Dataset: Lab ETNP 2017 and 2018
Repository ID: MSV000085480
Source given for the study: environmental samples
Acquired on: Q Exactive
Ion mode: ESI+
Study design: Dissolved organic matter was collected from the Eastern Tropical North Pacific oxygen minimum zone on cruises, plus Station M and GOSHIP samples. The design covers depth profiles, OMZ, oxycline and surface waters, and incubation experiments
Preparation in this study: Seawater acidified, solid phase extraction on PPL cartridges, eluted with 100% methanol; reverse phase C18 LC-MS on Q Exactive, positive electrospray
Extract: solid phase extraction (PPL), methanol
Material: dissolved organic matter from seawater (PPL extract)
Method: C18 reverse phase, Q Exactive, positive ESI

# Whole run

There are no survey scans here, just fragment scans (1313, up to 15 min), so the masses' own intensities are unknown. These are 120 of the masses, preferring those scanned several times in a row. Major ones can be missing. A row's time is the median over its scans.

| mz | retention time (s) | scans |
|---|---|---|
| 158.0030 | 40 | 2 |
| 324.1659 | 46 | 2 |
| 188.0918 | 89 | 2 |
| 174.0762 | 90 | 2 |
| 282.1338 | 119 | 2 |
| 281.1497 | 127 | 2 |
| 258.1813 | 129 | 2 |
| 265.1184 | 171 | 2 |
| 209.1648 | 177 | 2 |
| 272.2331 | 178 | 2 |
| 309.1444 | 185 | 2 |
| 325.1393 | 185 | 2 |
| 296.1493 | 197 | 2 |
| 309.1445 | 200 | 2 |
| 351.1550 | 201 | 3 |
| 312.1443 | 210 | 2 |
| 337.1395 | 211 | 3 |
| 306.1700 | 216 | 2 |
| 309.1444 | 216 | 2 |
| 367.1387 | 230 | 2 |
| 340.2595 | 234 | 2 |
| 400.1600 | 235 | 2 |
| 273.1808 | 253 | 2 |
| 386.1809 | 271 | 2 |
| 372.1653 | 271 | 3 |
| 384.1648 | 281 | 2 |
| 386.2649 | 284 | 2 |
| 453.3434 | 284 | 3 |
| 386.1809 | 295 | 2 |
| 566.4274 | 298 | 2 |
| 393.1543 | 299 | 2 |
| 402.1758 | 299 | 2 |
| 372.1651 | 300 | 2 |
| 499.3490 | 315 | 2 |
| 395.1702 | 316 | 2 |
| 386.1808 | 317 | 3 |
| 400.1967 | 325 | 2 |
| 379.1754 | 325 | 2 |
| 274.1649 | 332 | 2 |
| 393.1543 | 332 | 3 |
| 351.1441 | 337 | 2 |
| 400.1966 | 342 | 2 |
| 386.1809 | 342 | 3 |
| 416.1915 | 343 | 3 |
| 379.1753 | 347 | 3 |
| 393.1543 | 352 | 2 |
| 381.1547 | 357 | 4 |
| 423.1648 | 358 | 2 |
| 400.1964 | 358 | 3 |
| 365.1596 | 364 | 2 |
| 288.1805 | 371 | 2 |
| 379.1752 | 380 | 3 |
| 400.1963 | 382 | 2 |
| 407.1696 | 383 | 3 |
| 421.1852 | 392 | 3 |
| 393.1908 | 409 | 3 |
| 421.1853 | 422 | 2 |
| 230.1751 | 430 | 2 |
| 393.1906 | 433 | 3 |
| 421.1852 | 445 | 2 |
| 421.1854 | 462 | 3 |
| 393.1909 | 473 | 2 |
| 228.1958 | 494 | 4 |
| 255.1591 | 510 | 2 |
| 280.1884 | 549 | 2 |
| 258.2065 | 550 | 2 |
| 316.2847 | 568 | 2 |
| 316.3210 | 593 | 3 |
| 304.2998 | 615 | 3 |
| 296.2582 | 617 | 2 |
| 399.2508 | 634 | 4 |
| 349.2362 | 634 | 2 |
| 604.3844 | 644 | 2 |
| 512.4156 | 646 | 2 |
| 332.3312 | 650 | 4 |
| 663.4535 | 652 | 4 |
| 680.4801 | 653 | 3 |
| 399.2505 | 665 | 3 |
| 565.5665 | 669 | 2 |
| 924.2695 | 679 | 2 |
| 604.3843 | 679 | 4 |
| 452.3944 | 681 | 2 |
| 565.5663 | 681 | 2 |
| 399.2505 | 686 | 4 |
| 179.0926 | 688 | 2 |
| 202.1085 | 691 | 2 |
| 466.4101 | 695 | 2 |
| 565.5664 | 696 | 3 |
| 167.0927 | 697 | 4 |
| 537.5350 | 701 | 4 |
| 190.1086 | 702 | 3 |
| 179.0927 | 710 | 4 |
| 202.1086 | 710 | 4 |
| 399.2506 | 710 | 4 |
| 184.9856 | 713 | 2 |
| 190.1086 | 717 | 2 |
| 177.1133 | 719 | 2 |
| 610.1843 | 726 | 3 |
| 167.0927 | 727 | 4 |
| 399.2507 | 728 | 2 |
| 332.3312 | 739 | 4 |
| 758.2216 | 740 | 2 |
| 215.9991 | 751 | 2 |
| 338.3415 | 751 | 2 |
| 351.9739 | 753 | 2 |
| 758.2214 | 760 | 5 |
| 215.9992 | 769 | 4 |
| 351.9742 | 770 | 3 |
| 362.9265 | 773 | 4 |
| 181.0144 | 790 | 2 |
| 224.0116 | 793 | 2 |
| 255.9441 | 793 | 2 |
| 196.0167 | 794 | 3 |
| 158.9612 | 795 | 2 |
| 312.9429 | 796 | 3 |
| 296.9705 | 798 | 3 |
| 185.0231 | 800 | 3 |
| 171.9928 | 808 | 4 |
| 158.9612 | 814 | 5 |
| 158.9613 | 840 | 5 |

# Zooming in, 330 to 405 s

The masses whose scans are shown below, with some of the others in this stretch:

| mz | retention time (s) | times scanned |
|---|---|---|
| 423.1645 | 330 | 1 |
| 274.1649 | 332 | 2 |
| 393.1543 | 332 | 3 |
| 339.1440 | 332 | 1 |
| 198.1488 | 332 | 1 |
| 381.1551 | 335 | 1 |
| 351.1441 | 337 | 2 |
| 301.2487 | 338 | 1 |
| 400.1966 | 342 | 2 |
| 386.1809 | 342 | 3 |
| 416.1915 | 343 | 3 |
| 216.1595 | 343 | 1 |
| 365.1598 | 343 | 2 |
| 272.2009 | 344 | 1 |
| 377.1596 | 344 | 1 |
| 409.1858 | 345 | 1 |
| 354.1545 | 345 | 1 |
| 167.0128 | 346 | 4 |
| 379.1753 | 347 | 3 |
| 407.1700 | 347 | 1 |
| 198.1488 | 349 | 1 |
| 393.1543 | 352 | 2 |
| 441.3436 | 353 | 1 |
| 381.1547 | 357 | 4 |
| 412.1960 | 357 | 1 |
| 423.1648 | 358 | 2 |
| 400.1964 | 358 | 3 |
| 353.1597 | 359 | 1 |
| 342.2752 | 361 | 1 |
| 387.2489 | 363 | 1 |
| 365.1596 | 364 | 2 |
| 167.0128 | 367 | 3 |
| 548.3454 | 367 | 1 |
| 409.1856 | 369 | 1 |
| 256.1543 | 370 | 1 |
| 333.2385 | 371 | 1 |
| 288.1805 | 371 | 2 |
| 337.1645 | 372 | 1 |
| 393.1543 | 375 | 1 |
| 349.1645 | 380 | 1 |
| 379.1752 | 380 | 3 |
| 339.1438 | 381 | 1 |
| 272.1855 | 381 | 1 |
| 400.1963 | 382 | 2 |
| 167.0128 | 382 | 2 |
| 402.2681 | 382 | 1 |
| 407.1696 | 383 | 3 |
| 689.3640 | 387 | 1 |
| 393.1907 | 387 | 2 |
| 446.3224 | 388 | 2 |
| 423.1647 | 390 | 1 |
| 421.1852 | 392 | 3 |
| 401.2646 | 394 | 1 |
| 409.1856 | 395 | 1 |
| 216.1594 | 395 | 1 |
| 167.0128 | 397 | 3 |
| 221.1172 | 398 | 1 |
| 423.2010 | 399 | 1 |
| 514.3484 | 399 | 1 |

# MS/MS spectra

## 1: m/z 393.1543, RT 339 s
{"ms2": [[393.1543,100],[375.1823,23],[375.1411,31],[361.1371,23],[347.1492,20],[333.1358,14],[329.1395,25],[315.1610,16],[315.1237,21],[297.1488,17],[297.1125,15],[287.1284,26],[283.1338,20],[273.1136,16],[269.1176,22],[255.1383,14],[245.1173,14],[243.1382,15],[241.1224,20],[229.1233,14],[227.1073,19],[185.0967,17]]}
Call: Ion C20H25O8+, likely [M+H]+ of C20H24O8; structure open.
Assigned peaks: m/z 185.0967 C13H13O+; m/z 227.1073 C15H15O2+; m/z 229.1233 C15H17O2+; m/z 241.1224 C16H17O2+; m/z 243.1382 C16H19O2+; m/z 245.1173 C15H17O3+; m/z 255.1383 C17H19O2+; m/z 269.1176 C17H17O3+; m/z 283.1338 C18H19O3+; m/z 287.1284 C17H19O4+; m/z 297.1125 C18H17O4+; m/z 297.1488 C19H21O3+ loss of CH4O5; m/z 315.1237 C18H19O5+ loss of C2H6O3; m/z 347.1492 C19H23O6+ loss of CH2O2; m/z 393.1543 C20H25O8+ (precursor)

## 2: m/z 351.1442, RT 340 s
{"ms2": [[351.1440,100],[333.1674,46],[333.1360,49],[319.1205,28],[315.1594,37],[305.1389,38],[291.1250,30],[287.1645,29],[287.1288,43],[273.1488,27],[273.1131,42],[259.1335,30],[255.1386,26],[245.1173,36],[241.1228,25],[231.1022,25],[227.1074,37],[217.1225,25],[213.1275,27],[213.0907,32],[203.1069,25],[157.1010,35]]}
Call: Ion C18H23O7+, likely [M+H]+ of C18H22O7; structure open.
Assigned peaks: m/z 157.1010 C12H13+; m/z 203.1069 C13H15O2+; m/z 213.0907 C14H13O2+; m/z 213.1275 C15H17O+; m/z 217.1225 C14H17O2+; m/z 227.1074 C15H15O2+; m/z 231.1022 C14H15O3+; m/z 241.1228 C16H17O2+; m/z 245.1173 C15H17O3+; m/z 255.1386 C17H19O2+ loss of CH4O5; m/z 259.1335 C16H19O3+ loss of C2H4O4; m/z 273.1131 C16H17O4+ loss of C2H6O3; m/z 273.1488 C17H21O3+ loss of CH2O4; m/z 287.1288 C17H19O4+ loss of CH2O2 + H2O; m/z 305.1389 C17H21O5+ loss of CH2O2; m/z 351.1440 C18H23O7+ (precursor)

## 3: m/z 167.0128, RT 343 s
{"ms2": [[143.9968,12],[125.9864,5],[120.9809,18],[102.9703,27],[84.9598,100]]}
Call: Likely inorganic or metal-containing ion.

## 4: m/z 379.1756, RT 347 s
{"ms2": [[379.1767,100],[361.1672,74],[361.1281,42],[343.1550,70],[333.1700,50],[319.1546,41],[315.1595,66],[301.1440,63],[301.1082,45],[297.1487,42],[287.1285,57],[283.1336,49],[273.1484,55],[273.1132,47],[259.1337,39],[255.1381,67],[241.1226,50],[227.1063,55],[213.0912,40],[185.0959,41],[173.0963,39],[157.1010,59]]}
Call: Ion C20H27O7+, likely [M+H]+ of C20H26O7; structure open.
Assigned peaks: m/z 157.1010 C12H13+; m/z 173.0963 C12H13O+; m/z 185.0959 C13H13O+; m/z 213.0912 C14H13O2+; m/z 227.1063 C15H15O2+; m/z 241.1226 C16H17O2+; m/z 255.1381 C17H19O2+; m/z 259.1337 C16H19O3+; m/z 273.1132 C16H17O4+; m/z 273.1484 C17H21O3+; m/z 283.1336 C18H19O3+; m/z 287.1285 C17H19O4+ loss of C3H8O3; m/z 297.1487 C19H21O3+; m/z 301.1440 C18H21O4+ loss of C2H6O3; m/z 315.1595 C19H23O4+ loss of CH2O2 + H2O; m/z 319.1546 C18H23O5+ loss of C2H4O2; m/z 333.1700 C19H25O5+ loss of CH2O2; m/z 343.1550 C20H23O5+ loss of 2 H2O; m/z 379.1767 C20H27O7+ (precursor)

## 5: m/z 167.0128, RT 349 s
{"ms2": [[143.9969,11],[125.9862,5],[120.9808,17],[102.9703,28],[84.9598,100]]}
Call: Likely inorganic or metal-containing ion.

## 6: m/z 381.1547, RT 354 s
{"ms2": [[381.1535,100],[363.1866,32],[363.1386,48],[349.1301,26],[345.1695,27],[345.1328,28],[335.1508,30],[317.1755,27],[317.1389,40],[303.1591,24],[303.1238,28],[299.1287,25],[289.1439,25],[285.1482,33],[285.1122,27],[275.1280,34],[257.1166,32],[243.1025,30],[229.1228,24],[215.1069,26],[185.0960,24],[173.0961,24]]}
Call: Ion C19H25O8+, likely [M+H]+ of C19H24O8; structure open.
Assigned peaks: m/z 173.0961 C12H13O+; m/z 185.0960 C13H13O+; m/z 215.1069 C14H15O2+; m/z 229.1228 C15H17O2+; m/z 243.1025 C15H15O3+; m/z 257.1166 C16H17O3+; m/z 275.1280 C16H19O4+; m/z 285.1122 C17H17O4+; m/z 285.1482 C18H21O3+ loss of CH4O5; m/z 289.1439 C17H21O4+ loss of C2H4O4; m/z 299.1287 C18H19O4+; m/z 303.1238 C17H19O5+ loss of C2H6O3; m/z 303.1591 C18H23O4+ loss of CH2O4; m/z 317.1389 C18H21O5+ loss of CH2O2 + H2O; m/z 345.1328 C19H21O6+ loss of 2 H2O; m/z 381.1535 C19H25O8+ (precursor)

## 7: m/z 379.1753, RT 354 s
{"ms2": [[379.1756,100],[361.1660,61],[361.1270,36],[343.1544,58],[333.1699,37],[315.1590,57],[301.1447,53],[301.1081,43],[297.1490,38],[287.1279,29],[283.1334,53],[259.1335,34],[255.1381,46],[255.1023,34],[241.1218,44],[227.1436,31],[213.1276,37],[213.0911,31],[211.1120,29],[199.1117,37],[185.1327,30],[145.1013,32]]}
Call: Ion C20H27O7+, likely [M+H]+ of C20H26O7; structure open.
Assigned peaks: m/z 145.1013 C11H13+; m/z 185.1327 C14H17+; m/z 199.1117 C14H15O+; m/z 211.1120 C15H15O+; m/z 213.0911 C14H13O2+; m/z 213.1276 C15H17O+; m/z 227.1436 C16H19O+; m/z 241.1218 C16H17O2+; m/z 255.1381 C17H19O2+; m/z 259.1335 C16H19O3+; m/z 283.1334 C18H19O3+; m/z 287.1279 C17H19O4+ loss of C3H8O3; m/z 297.1490 C19H21O3+; m/z 301.1081 C17H17O5+; m/z 315.1590 C19H23O4+ loss of CH2O2 + H2O; m/z 333.1699 C19H25O5+ loss of CH2O2; m/z 343.1544 C20H23O5+ loss of 2 H2O; m/z 379.1756 C20H27O7+ (precursor)

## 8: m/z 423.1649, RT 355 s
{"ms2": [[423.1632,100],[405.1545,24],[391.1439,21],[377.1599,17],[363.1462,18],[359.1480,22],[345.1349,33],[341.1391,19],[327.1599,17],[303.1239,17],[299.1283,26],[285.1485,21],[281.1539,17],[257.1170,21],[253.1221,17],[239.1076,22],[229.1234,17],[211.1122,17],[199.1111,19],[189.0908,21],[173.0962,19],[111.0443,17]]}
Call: Ion C21H27O9+, likely [M+H]+ of C21H26O9; structure open.
Assigned peaks: m/z 111.0443 C6H7O2+; m/z 173.0962 C12H13O+; m/z 189.0908 C12H13O2+; m/z 199.1111 C14H15O+; m/z 211.1122 C15H15O+; m/z 239.1076 C16H15O2+; m/z 253.1221 C17H17O2+; m/z 257.1170 C16H17O3+; m/z 281.1539 C19H21O2+; m/z 285.1485 C18H21O3+; m/z 299.1283 C18H19O4+; m/z 327.1599 C20H23O4+ loss of CH4O5; m/z 341.1391 C20H21O5+; m/z 359.1480 C20H23O6+ loss of CH2O2 + H2O; m/z 377.1599 C20H25O7+ loss of CH2O2; m/z 405.1545 C21H25O8+ loss of H2O; m/z 423.1632 C21H27O9+ (precursor)

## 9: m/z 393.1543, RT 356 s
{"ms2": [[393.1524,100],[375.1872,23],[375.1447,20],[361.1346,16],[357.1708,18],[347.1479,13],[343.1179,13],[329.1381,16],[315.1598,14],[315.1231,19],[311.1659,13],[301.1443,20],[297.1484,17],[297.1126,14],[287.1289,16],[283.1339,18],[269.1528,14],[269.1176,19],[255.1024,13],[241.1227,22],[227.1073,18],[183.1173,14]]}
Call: Ion C20H25O8+, likely [M+H]+ of C20H24O8; structure open.
Assigned peaks: m/z 183.1173 C14H15+; m/z 227.1073 C15H15O2+; m/z 241.1227 C16H17O2+; m/z 255.1024 C16H15O3+; m/z 269.1176 C17H17O3+; m/z 269.1528 C18H21O2+; m/z 283.1339 C18H19O3+; m/z 297.1126 C18H17O4+; m/z 297.1484 C19H21O3+ loss of CH4O5; m/z 301.1443 C18H21O4+ loss of C2H4O4; m/z 315.1231 C18H19O5+ loss of C2H6O3; m/z 315.1598 C19H23O4+ loss of CH2O4; m/z 329.1381 C19H21O5+ loss of CH2O2 + H2O; m/z 343.1179 C19H19O6+; m/z 375.1447 C20H23O7+ loss of H2O; m/z 393.1524 C20H25O8+ (precursor)

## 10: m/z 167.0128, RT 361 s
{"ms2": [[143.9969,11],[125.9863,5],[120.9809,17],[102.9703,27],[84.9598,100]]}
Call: Likely inorganic or metal-containing ion.

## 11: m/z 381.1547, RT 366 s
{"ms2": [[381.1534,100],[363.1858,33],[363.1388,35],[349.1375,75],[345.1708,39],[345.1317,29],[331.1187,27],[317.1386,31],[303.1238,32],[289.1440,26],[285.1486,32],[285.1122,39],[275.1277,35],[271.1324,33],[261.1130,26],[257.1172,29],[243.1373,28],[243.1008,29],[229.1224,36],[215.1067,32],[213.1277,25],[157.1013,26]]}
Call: Ion C19H25O8+, likely [M+H]+ of C19H24O8; structure open.
Assigned peaks: m/z 157.1013 C12H13+; m/z 213.1277 C15H17O+; m/z 215.1067 C14H15O2+; m/z 229.1224 C15H17O2+; m/z 243.1008 C15H15O3+; m/z 243.1373 C16H19O2+; m/z 257.1172 C16H17O3+; m/z 261.1130 C15H17O4+; m/z 271.1324 C17H19O3+; m/z 275.1277 C16H19O4+; m/z 285.1122 C17H17O4+; m/z 285.1486 C18H21O3+ loss of CH4O5; m/z 289.1440 C17H21O4+ loss of C2H4O4; m/z 317.1386 C18H21O5+ loss of CH2O2 + H2O; m/z 331.1187 C18H19O6+; m/z 381.1534 C19H25O8+ (precursor)

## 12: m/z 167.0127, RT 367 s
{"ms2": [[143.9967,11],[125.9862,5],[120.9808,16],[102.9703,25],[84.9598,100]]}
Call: Likely inorganic or metal-containing ion.

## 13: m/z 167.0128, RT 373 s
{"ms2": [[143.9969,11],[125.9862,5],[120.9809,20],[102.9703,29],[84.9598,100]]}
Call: Likely inorganic or metal-containing ion.

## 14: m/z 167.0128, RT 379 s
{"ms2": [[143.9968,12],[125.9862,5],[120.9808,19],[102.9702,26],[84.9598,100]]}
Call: Likely inorganic or metal-containing ion.

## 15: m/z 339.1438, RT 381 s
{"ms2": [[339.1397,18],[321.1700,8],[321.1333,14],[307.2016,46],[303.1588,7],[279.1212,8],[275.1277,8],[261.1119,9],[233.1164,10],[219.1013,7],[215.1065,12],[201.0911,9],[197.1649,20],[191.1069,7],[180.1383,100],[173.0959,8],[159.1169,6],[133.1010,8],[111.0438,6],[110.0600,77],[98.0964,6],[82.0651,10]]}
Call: Ion C17H23O7+, likely [M+H]+ of C17H22O7; structure open. Much of the strong signal is not assigned to this ion.

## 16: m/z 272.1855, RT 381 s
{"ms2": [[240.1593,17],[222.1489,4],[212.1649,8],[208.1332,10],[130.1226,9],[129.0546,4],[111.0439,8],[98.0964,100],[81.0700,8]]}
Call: Ion C14H26NO4+, likely [M+H]+ of C14H25NO4; structure open. Likely class: Fatty Acyls.
Assigned peaks: m/z 81.0700 C6H9+; m/z 98.0964 C6H12N+; m/z 111.0439 C6H7O2+; m/z 129.0546 C6H9O3+; m/z 130.1226 C7H16NO+; m/z 208.1332 C12H18NO2+; m/z 212.1649 C12H22NO2+ loss of C2H4O2; m/z 222.1489 C13H20NO2+; m/z 240.1593 C13H22NO3+ loss of CH4O

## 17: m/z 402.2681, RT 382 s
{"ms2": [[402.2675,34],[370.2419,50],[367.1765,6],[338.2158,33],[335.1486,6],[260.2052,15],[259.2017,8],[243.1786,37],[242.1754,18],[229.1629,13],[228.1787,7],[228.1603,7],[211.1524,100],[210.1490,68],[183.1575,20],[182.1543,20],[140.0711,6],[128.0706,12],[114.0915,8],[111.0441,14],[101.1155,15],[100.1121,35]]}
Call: Tentative composition C20H37N2O6+. What was isolated is the M+1 isotope of that ion.

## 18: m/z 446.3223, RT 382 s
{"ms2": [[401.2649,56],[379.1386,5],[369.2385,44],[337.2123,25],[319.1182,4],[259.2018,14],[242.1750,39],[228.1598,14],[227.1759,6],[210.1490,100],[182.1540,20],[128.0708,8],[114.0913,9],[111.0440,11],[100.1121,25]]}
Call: Tentative composition C22H44N3O6+. This ion alone may not settle the call.
Assigned peaks: m/z 100.1121 C6H14N+; m/z 111.0440 C6H7O2+; m/z 114.0913 C6H12NO+; m/z 128.0708 C6H10NO2+; m/z 182.1540 C11H20NO+; m/z 210.1490 C12H20NO2+; m/z 227.1759 C12H23N2O2+; m/z 228.1598 C12H22NO3+; m/z 242.1750 C13H24NO3+; m/z 259.2018 C13H27N2O3+; m/z 369.2385 C19H33N2O5+; m/z 401.2649 C20H37N2O6+ loss of C2H7N

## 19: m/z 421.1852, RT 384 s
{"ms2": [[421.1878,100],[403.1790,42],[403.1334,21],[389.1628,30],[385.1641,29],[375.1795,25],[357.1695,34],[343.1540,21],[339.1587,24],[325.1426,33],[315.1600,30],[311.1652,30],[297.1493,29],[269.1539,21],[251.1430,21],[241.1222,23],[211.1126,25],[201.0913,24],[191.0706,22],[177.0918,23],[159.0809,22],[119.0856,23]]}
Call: Tentative composition C22H29O8+.
Assigned peaks: m/z 119.0856 C9H11+; m/z 159.0809 C11H11O+; m/z 177.0918 C11H13O2+; m/z 191.0706 C11H11O3+; m/z 201.0913 C13H13O2+; m/z 211.1126 C15H15O+; m/z 241.1222 C16H17O2+; m/z 251.1430 C18H19O+; m/z 269.1539 C18H21O2+; m/z 297.1493 C19H21O3+; m/z 311.1652 C20H23O3+; m/z 315.1600 C19H23O4+; m/z 325.1426 C20H21O4+; m/z 339.1587 C21H23O4+; m/z 343.1540 C20H23O5+ loss of C2H6O3; m/z 357.1695 C21H25O5+ loss of CH2O2 + H2O; m/z 375.1795 C21H27O6+ loss of CH2O2; m/z 385.1641 C22H25O6+ loss of 2 H2O; m/z 421.1878 C22H29O8+ (precursor)

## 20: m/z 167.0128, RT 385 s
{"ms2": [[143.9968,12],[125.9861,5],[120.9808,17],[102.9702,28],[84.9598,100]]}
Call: Likely inorganic or metal-containing ion.

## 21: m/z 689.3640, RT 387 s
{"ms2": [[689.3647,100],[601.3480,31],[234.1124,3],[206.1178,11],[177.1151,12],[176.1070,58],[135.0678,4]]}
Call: Candidate ion formulas, none certain: C36H53N2O11+ 0.26. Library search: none.

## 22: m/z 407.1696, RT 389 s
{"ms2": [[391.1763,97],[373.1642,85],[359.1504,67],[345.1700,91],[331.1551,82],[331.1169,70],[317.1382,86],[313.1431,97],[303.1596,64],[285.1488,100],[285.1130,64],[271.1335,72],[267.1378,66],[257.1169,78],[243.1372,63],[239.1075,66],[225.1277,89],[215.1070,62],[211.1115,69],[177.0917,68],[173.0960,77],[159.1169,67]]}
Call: Ion C21H27O8+, likely [M+H]+ of C21H26O8; structure open. This scan alone may not settle the call.
Possible structures for C21H26O8 [M+H]+ (probability): 0.05 C=C1C(O)C2(O)OCC34C(CC5C(C)=CC(=O)C(O)C5(C)C23)OC(=O)C(OC)C14; 0.05 Ailantinol A, COC(=O)C(C)C1CC(=O)OC2CC3C(C)=CC(=O)C(O)C3(C)C3C(=O)OCC213; 0.90 none of these
Assigned peaks: m/z 159.1169 C12H15+; m/z 173.0960 C12H13O+; m/z 177.0917 C11H13O2+; m/z 211.1115 C15H15O+; m/z 215.1070 C14H15O2+; m/z 225.1277 C16H17O+; m/z 239.1075 C16H15O2+; m/z 243.1372 C16H19O2+; m/z 257.1169 C16H17O3+; m/z 267.1378 C18H19O2+; m/z 271.1335 C17H19O3+; m/z 285.1130 C17H17O4+; m/z 285.1488 C18H21O3+; m/z 303.1596 C18H23O4+; m/z 313.1431 C19H21O4+ loss of C2H6O4; m/z 317.1382 C18H21O5+ loss of C3H6O3; m/z 331.1169 C18H19O6+ loss of C3H8O2; m/z 331.1551 C19H23O5+ loss of C2H4O3; m/z 345.1700 C20H25O5+ loss of CH2O3

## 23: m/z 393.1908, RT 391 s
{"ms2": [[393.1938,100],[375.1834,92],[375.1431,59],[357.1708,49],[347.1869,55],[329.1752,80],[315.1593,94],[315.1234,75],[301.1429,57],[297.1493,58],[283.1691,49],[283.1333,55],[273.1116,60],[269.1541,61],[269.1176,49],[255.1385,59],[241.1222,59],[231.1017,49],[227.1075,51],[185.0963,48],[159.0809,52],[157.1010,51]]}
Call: Ion C21H29O7+, likely [M+H]+ of C21H28O7; structure open.
Assigned peaks: m/z 157.1010 C12H13+; m/z 159.0809 C11H11O+; m/z 185.0963 C13H13O+; m/z 227.1075 C15H15O2+; m/z 231.1017 C14H15O3+; m/z 241.1222 C16H17O2+; m/z 255.1385 C17H19O2+; m/z 269.1541 C18H21O2+; m/z 273.1116 C16H17O4+; m/z 283.1333 C18H19O3+; m/z 283.1691 C19H23O2+; m/z 297.1493 C19H21O3+; m/z 301.1429 C18H21O4+ loss of C3H8O3; m/z 315.1234 C18H19O5+; m/z 315.1593 C19H23O4+ loss of C2H6O3; m/z 329.1752 C20H25O4+ loss of CH2O2 + H2O; m/z 357.1708 C21H25O5+ loss of 2 H2O; m/z 393.1938 C21H29O7+ (precursor)

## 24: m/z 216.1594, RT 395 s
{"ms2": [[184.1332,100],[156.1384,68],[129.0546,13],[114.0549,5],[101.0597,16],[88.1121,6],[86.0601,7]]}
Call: Ion C11H22NO3+, likely [M+H]+ of C11H21NO3; structure open. Likely class: Fatty Acyls.
Assigned peaks: m/z 86.0601 C4H8NO+; m/z 88.1121 C5H14N+; m/z 101.0597 C5H9O2+; m/z 114.0549 C5H8NO2+; m/z 129.0546 C6H9O3+ loss of C5H13N; m/z 156.1384 C9H18NO+ loss of C2H4O2; m/z 184.1332 C10H18NO2+ loss of CH4O

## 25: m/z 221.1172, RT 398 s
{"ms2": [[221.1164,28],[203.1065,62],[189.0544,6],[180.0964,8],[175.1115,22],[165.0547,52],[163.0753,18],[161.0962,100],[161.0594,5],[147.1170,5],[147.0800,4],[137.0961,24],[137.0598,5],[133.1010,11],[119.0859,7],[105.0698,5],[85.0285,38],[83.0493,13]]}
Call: Ion formula C13H17O3+; adduct and structure open.
Assigned peaks: m/z 83.0493 C5H7O+; m/z 85.0285 C4H5O2+; m/z 105.0698 C8H9+; m/z 119.0859 C9H11+; m/z 133.1010 C10H13+ loss of C3H4O3; m/z 137.0598 C8H9O2+ loss of C5H8O; m/z 137.0961 C9H13O+ loss of C4H4O2; m/z 147.0800 C10H11O+ loss of C3H6O2; m/z 147.1170 C11H15+ loss of C2H2O3; m/z 161.0594 C10H9O2+ loss of C3H8O; m/z 161.0962 C11H13O+ loss of C2H4O2; m/z 163.0753 C10H11O2+ loss of C3H6O; m/z 165.0547 C9H9O3+ loss of C4H8; m/z 175.1115 C12H15O+ loss of CH2O2; m/z 203.1065 C13H15O2+ loss of H2O; m/z 221.1164 C13H17O3+ (precursor)

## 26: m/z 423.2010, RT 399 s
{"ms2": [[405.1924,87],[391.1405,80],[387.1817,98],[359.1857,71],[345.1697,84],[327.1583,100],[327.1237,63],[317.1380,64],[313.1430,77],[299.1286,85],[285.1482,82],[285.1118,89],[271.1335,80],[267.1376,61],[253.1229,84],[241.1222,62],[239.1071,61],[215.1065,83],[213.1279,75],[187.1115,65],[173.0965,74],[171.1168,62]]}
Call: Ion C22H31O8+, likely [M+H]+ of C22H30O8; structure open.
Assigned peaks: m/z 171.1168 C13H15+; m/z 173.0965 C12H13O+; m/z 187.1115 C13H15O+; m/z 213.1279 C15H17O+; m/z 215.1065 C14H15O2+; m/z 241.1222 C16H17O2+; m/z 271.1335 C17H19O3+; m/z 285.1482 C18H21O3+; m/z 313.1430 C19H21O4+; m/z 317.1380 C18H21O5+; m/z 327.1237 C19H19O5+; m/z 327.1583 C20H23O4+; m/z 345.1697 C20H25O5+ loss of C2H6O3; m/z 359.1857 C21H27O5+ loss of CH2O2 + H2O

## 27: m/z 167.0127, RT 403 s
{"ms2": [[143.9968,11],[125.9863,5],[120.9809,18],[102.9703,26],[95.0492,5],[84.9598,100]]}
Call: Likely inorganic or metal-containing ion.

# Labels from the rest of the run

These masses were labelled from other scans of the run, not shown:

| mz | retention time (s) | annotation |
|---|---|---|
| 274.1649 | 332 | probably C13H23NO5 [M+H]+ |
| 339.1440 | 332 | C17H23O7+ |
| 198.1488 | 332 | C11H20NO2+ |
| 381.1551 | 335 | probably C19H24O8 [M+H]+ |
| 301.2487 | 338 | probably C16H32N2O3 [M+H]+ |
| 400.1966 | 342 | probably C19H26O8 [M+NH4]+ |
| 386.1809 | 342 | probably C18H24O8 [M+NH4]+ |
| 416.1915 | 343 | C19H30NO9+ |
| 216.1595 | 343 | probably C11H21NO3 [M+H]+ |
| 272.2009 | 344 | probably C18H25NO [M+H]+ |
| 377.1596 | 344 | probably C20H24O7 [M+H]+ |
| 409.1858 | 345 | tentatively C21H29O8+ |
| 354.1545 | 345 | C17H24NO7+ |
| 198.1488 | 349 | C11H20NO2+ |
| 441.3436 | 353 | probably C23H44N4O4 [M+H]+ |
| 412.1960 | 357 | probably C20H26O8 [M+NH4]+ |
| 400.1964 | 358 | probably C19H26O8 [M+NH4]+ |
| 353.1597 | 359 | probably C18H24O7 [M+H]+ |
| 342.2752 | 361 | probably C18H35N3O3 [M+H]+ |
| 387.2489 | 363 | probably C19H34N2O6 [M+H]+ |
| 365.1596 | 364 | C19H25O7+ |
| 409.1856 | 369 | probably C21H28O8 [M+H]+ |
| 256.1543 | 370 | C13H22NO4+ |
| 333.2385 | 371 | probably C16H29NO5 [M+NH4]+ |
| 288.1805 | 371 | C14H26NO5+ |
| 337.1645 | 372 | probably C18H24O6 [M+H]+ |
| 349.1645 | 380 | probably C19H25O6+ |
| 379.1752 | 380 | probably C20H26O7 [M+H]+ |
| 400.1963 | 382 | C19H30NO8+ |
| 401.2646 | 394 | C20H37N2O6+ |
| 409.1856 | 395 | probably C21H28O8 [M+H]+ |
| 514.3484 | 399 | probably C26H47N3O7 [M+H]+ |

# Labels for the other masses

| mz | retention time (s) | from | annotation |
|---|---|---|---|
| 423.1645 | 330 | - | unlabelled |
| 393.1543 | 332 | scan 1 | probably C20H24O8 [M+H]+ |
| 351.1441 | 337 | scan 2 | probably C18H22O7 [M+H]+ |
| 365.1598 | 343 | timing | probably [M+H-H2O]+ of the molecule that gives 400.1966 (C19H26O8) |
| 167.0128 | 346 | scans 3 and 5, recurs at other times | probably an inorganic or metal-containing ion (perhaps background, or a peak's tail) |
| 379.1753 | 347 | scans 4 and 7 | probably C20H26O7 [M+H]+ |
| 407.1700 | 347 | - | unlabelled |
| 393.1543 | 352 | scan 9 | probably C20H24O8 [M+H]+ |
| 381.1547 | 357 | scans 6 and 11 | probably C19H24O8 [M+H]+ |
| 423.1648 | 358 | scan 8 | probably C21H26O9 [M+H]+ |
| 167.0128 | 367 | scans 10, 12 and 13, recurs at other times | probably an inorganic or metal-containing ion (perhaps background, or a peak's tail) |
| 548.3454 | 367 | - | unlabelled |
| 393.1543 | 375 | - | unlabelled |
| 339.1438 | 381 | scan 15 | probably C17H22O7 [M+H]+ (the spectrum may be mixed) |
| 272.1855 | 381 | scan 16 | probably C14H25NO4 [M+H]+ |
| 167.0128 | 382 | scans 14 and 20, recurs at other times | probably an inorganic or metal-containing ion (perhaps background, or a peak's tail) |
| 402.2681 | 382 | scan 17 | perhaps an isotope peak of C20H37N2O6+ |
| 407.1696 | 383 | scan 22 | probably C21H26O8 [M+H]+ |
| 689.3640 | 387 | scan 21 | unlabelled |
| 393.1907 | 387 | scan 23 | probably C21H28O7 [M+H]+ |
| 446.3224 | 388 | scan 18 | tentatively C22H44N3O6+ |
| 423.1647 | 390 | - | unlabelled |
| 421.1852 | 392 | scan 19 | tentatively C22H29O8+ |
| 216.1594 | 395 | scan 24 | probably C11H21NO3 [M+H]+ |
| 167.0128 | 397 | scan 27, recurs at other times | probably an inorganic or metal-containing ion (perhaps background, or a peak's tail) |
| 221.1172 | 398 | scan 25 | C13H17O3+ |
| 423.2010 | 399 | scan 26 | probably C22H30O8 [M+H]+ |

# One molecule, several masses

- At 342 s, 2 masses probably come from one molecule, C19H26O8: 400.1966 [M+NH4]+ and 365.1598 [M+H-H2O]+.